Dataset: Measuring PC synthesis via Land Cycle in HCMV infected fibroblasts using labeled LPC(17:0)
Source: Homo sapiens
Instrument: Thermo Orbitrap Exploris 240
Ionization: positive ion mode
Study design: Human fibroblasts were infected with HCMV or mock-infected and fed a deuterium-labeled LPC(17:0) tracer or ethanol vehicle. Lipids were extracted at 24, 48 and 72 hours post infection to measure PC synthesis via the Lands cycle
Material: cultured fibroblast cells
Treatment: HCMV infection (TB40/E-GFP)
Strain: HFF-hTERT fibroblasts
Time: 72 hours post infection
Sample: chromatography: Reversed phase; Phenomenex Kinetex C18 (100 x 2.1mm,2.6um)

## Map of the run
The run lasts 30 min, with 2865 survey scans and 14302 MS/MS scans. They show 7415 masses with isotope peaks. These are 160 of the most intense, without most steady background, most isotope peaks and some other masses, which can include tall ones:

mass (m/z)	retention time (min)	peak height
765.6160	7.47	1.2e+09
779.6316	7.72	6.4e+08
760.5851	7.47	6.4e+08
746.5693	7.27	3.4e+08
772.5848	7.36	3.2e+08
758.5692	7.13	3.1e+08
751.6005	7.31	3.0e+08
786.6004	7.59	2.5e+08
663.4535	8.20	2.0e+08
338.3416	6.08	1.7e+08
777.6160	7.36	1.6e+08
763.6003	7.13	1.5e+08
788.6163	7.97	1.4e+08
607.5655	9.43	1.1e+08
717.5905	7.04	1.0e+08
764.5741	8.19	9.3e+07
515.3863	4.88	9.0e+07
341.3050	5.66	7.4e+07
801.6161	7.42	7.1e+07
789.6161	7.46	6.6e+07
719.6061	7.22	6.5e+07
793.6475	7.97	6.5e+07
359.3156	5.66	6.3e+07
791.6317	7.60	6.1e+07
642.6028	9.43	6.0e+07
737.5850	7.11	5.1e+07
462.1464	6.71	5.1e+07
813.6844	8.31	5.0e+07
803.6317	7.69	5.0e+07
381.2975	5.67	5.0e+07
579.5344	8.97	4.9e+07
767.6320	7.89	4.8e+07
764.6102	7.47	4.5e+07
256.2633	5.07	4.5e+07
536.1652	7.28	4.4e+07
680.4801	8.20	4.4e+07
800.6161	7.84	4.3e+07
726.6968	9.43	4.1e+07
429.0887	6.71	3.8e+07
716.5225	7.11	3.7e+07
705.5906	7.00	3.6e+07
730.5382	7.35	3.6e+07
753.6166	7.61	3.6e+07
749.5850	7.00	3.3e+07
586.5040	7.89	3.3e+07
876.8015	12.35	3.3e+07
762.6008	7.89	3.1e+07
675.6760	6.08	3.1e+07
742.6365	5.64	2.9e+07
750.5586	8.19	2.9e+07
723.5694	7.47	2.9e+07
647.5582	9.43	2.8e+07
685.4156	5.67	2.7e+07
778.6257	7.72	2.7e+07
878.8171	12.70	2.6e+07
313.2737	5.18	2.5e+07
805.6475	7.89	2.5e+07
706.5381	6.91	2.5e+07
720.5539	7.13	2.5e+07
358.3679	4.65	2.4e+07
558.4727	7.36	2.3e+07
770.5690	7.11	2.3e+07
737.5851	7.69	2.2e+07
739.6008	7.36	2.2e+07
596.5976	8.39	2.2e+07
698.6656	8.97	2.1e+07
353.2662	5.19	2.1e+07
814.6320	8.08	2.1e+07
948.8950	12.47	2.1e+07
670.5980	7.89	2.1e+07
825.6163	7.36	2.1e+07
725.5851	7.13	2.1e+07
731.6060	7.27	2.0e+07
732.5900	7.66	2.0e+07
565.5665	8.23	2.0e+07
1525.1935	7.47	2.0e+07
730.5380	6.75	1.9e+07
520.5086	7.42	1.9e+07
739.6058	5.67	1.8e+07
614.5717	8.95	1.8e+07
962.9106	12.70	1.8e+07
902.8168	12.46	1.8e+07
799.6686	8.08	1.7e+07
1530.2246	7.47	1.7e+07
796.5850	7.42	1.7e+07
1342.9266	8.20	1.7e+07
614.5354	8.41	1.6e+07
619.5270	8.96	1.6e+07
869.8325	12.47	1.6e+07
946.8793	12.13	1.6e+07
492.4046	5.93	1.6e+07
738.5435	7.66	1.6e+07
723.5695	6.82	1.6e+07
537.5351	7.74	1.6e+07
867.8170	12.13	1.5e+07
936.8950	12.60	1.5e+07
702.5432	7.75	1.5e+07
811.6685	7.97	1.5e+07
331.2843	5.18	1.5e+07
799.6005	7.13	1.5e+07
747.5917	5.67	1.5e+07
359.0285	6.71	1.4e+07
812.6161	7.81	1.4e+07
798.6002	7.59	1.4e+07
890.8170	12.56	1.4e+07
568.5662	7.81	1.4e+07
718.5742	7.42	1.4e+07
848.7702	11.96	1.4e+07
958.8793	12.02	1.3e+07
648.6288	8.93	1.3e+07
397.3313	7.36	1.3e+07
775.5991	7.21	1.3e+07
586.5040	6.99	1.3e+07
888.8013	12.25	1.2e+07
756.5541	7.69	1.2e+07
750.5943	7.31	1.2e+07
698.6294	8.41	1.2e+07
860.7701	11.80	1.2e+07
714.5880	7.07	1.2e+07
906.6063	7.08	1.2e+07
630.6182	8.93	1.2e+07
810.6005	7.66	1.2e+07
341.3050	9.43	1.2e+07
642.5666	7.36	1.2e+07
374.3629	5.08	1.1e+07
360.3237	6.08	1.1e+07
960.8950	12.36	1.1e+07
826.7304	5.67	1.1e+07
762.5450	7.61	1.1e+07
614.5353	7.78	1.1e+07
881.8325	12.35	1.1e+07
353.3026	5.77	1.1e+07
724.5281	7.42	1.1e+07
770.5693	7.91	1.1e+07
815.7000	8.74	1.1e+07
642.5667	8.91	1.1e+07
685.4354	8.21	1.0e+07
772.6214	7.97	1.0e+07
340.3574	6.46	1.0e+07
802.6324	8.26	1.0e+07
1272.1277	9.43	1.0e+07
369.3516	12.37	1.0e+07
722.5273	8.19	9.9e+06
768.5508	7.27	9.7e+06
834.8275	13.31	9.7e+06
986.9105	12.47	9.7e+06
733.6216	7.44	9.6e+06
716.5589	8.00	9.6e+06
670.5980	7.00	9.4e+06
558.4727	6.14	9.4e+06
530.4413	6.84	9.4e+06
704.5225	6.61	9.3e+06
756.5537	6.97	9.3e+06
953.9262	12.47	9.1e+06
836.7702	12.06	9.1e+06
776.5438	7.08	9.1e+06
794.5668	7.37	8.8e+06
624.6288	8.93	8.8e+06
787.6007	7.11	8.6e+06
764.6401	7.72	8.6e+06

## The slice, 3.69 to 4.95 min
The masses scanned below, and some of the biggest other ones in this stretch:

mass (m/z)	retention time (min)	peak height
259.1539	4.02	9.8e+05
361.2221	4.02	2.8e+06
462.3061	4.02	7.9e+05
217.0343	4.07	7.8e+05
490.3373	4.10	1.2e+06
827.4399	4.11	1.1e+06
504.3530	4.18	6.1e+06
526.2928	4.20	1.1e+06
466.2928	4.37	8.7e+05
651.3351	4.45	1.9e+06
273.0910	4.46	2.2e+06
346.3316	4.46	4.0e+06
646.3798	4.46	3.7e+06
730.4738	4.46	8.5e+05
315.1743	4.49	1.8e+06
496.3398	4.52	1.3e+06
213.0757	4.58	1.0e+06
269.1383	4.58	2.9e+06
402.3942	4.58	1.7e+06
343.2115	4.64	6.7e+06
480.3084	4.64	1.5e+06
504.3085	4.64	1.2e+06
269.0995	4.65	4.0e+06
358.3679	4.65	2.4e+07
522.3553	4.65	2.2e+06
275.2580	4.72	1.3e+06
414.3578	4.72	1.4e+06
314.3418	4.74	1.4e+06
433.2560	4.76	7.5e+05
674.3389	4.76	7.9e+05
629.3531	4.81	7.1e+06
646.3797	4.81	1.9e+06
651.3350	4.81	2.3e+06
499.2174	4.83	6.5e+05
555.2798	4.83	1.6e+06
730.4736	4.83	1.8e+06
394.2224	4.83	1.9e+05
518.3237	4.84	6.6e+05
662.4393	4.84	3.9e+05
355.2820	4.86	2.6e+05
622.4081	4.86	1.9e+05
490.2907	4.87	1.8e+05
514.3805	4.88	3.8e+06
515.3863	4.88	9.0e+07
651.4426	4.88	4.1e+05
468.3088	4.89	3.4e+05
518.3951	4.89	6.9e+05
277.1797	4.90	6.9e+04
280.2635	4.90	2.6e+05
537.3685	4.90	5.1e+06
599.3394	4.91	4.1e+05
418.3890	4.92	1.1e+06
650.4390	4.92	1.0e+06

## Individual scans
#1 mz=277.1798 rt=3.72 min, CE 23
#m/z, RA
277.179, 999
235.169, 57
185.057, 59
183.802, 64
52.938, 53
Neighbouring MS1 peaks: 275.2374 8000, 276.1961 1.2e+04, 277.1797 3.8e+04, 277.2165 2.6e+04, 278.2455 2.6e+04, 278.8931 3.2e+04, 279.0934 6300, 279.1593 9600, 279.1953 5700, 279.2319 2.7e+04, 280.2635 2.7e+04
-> Tentative composition C17H25O3+.

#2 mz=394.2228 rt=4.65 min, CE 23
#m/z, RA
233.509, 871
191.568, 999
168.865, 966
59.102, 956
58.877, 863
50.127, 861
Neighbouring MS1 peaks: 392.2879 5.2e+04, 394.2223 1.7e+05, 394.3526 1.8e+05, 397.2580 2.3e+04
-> Tentative composition C21H32NO6+. This scan alone may not settle the call. Much of the strong signal is not assigned to this ion. The spectrum may be mixed.

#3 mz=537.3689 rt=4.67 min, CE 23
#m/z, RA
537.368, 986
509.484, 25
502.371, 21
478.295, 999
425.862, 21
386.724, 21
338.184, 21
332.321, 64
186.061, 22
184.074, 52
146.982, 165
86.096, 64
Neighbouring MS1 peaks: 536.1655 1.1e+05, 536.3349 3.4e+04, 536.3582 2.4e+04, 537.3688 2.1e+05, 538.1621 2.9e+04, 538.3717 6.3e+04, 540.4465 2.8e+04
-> Losses from the precursor: C3H9N to 478.295.

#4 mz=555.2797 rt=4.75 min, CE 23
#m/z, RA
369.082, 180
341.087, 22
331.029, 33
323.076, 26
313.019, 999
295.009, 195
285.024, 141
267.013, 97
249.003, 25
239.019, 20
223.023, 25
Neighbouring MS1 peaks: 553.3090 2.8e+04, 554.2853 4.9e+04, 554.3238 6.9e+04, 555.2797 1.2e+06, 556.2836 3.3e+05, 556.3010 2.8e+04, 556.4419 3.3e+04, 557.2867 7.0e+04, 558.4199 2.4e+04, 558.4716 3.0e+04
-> Tentative composition C28H43O11+.
Assigned peaks: 267.013 = C11H7O8+ | 285.024 = C11H9O9+ | 295.009 = C12H7O9+ | 313.019 = C12H9O10+ | 369.082 = C16H17O10+

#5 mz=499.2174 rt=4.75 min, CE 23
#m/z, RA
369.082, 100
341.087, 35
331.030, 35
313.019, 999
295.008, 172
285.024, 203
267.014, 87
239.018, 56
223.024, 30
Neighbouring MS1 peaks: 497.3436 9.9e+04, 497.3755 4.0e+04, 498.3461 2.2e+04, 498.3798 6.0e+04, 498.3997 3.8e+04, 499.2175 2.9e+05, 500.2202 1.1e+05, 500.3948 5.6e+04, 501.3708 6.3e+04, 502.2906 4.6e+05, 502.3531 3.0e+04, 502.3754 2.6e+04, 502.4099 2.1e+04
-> Level 4: C24H35O11+.
Assigned peaks: 239.018 = C10H7O7+ | 267.014 = C11H7O8+ | 285.024 = C11H9O9+ | 313.019 = C12H9O10+ | 369.082 = C16H17O10+

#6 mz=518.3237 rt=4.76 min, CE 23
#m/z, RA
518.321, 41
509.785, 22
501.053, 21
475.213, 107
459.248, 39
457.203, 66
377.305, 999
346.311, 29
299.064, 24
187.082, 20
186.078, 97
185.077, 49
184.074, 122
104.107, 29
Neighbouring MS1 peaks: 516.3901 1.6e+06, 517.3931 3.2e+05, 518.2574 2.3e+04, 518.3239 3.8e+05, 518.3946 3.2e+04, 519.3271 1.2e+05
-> Tentative composition C26H49NO7P+.
Assigned peaks: 184.074 = C5H15NO4P+ | 377.305 = C24H41O3+ | 518.321 = C26H49NO7P+ (precursor)

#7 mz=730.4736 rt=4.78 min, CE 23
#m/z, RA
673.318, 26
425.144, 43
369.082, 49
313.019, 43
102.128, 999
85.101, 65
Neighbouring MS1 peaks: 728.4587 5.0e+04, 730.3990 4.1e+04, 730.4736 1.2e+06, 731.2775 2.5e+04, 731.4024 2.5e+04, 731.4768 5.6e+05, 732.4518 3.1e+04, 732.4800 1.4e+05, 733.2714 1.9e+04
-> Candidate ion formulas, none certain: C38H68NO12+, score 0.87. If C38H68NO12+: assigned product ions: 369.082 C16H17O10+, 313.019 C12H9O10+, 102.128 C6H16N+, 85.101 C6H13+.

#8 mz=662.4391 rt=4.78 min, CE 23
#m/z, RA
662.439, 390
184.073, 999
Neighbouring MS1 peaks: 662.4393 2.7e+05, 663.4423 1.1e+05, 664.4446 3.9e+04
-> Tentative composition C34H65NO9P+.
Assigned peaks: 184.073 = C5H15NO4P+ | 662.439 = C34H65NO9P+ (precursor)

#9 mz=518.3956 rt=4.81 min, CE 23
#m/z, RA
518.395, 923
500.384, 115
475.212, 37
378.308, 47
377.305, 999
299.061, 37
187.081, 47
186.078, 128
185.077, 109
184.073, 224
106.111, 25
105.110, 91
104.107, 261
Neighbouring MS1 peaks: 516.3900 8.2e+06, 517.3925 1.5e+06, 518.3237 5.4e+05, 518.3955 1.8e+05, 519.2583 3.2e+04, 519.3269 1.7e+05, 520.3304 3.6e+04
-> Unknown. The spectrum may be mixed.

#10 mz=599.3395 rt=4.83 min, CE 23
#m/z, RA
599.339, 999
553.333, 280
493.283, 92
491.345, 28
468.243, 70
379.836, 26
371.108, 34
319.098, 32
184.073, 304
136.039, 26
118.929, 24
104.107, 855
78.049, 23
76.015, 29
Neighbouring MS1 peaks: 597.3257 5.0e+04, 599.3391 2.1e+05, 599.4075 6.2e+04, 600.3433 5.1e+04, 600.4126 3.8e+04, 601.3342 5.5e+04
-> Losses from the precursor: CH2O2 to 553.333.

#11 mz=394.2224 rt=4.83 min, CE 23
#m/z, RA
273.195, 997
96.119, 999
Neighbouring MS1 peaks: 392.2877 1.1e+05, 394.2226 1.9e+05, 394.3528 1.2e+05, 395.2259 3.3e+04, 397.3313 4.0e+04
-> Tentative composition C21H32NO6+. This scan alone may not settle the call.

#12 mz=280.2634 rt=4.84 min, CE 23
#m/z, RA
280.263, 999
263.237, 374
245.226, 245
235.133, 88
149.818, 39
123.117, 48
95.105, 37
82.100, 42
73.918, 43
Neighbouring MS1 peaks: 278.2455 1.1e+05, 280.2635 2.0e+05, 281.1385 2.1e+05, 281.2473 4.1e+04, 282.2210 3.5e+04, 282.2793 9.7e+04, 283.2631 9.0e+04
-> The ion is C18H34NO+.
Assigned peaks: 123.117 = C9H15+ | 245.226 = C18H29+ (H2O + NH3 lost) | 263.237 = C18H31O+ (NH3 lost) | 280.263 = C18H34NO+ (precursor)

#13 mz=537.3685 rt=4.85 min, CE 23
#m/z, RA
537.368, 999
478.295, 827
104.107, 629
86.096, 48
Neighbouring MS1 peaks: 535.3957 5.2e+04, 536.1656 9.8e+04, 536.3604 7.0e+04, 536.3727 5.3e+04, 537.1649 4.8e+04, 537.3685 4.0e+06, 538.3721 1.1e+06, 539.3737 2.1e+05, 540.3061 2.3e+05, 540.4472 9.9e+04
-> Losses from the precursor: C3H9N to 478.295.

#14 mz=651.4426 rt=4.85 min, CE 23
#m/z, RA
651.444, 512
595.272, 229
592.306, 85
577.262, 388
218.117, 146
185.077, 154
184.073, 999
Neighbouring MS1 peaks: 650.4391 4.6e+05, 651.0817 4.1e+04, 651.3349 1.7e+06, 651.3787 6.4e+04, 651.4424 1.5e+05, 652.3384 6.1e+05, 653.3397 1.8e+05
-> The ion is C33H65NO9P+. The selected precursor is its M+1 isotope peak. The spectrum may be mixed.

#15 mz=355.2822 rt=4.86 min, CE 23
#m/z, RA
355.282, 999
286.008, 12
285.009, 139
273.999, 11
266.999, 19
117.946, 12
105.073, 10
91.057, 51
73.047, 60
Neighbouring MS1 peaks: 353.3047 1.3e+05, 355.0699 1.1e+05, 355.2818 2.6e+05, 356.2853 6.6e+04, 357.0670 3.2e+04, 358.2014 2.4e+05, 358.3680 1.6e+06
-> Likely siloxane background ion.

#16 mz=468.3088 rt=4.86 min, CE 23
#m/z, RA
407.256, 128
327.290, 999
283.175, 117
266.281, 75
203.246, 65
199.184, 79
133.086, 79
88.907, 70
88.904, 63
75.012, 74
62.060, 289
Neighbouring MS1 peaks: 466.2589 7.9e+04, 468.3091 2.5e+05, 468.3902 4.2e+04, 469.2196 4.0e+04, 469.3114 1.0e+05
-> LPE 17:0, C22H46NO7P, [M+H]+; lysophosphatidylethanolamine by its class-specific fragments.
Assigned peaks: 62.060 = C2H8NO+ | 133.086 = C6H13O3+ | 327.290 = C20H39O3+ | 407.256 = C20H40O6P+ (C2H7NO lost)

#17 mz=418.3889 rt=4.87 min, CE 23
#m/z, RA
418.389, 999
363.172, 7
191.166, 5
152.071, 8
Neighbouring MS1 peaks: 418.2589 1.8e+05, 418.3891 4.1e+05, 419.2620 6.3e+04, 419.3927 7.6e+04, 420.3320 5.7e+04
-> Tentative composition C24H52NO4+. Another ion of the same compound would help confirm this.

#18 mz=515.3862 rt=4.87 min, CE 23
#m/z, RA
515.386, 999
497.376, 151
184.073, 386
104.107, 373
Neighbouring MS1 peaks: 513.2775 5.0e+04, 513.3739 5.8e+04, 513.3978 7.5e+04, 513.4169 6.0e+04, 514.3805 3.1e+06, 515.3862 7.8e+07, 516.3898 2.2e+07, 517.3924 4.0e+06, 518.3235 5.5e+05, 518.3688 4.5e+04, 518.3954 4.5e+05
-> Losses from the precursor: H2O to 497.376.

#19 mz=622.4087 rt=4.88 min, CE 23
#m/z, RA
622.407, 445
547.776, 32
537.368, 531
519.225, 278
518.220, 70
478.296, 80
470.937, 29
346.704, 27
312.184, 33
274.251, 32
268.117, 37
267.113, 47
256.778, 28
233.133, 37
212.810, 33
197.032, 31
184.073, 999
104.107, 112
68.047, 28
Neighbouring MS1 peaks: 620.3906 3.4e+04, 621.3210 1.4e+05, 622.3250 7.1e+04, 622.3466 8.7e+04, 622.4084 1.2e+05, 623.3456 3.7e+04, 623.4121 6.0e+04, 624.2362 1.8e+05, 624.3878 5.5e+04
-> A weak lead: PC 23:1;O, C31H60NO9P, [M+H]+. The spectrum may be mixed.
Assigned peaks: 104.107 = C5H14NO+ | 184.073 = C5H15NO4P+ | 622.407 = C31H61NO9P+ (precursor)

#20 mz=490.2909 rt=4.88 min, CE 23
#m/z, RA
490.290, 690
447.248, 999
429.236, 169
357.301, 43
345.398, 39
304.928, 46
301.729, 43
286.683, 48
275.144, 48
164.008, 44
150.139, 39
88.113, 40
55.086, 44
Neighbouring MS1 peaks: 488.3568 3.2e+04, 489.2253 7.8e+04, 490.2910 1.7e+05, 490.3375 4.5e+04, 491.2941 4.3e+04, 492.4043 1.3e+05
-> Elutes with scan 16, and the two masses fit one molecule, C22H46NO7P, as [M+H]+ there and [M+Na]+ here. A weak lead: LPE 17:0, C22H46NO7P, [M+Na]+.
Assigned peaks: 88.113 = C5H14N+ | 164.008 = C2H8NNaO4P+ | 429.236 = C20H39NaO6P+ (C2H7NO lost) | 447.248 = C20H41NaO7P+ (C2H5N lost) | 490.290 = C22H46NNaO7P+ (precursor)

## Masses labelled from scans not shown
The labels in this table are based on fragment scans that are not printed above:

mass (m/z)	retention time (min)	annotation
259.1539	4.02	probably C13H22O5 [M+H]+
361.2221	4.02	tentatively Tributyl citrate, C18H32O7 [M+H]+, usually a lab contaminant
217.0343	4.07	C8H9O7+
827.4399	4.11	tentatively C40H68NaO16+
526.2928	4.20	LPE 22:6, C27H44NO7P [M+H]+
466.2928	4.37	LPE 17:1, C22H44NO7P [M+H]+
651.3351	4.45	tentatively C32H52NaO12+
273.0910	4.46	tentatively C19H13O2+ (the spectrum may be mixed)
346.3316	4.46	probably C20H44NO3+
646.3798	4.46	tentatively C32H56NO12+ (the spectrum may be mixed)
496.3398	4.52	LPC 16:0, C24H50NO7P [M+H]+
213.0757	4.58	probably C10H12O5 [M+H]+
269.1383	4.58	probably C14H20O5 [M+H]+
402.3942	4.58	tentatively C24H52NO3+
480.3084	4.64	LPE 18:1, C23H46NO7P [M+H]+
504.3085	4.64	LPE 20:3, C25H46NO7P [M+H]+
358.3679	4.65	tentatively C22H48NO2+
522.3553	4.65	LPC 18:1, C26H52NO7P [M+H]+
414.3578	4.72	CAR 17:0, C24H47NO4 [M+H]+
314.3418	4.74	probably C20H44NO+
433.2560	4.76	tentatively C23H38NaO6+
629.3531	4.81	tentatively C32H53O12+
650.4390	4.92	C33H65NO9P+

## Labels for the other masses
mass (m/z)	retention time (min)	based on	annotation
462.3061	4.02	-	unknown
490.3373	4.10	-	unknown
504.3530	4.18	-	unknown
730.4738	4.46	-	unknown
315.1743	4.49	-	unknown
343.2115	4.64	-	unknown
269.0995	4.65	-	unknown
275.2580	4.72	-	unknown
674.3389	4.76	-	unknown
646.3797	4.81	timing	probably [M+NH4]+ of the molecule that gives 629.3531 (tentatively C32H52O12)
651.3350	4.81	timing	probably [M+Na]+ of the molecule that gives 629.3531 (tentatively C32H52O12)
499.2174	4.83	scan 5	C24H35O11+
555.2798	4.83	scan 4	tentatively C28H43O11+
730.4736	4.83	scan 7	unknown
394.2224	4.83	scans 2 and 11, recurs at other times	tentatively C21H32NO6+ (the spectrum may be mixed) (perhaps background, or a peak's tail)
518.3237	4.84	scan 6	tentatively C26H49NO7P+
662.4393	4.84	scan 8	tentatively C34H65NO9P+
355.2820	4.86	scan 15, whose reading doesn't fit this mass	unknown
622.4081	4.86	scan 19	tentatively PC 23:1;O, C31H60NO9P [M+H]+ (the spectrum may be mixed)
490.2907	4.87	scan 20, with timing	probably [M+Na]+ of the molecule that gives 468.3088 (LPE 17:0)
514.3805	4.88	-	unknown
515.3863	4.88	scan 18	unknown
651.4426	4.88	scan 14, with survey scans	probably an isotope peak of 650.4390
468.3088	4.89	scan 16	LPE 17:0, C22H46NO7P [M+H]+
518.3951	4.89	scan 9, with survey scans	probably an isotope peak of 515.3863
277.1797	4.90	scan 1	tentatively C17H25O3+
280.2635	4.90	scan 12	C18H34NO+
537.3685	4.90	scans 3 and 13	unknown
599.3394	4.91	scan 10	unknown
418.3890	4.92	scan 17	tentatively C24H52NO4+

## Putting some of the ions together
- At 4.81 min, 3 masses probably come from one molecule, C32H52O12: 629.3531 [M+H]+, 651.3350 [M+Na]+ and 646.3797 [M+NH4]+.
- At 4.89 min, 2 masses probably come from one molecule, LPE 17:0 (C22H46NO7P): 468.3088 [M+H]+ and 490.2907 [M+Na]+.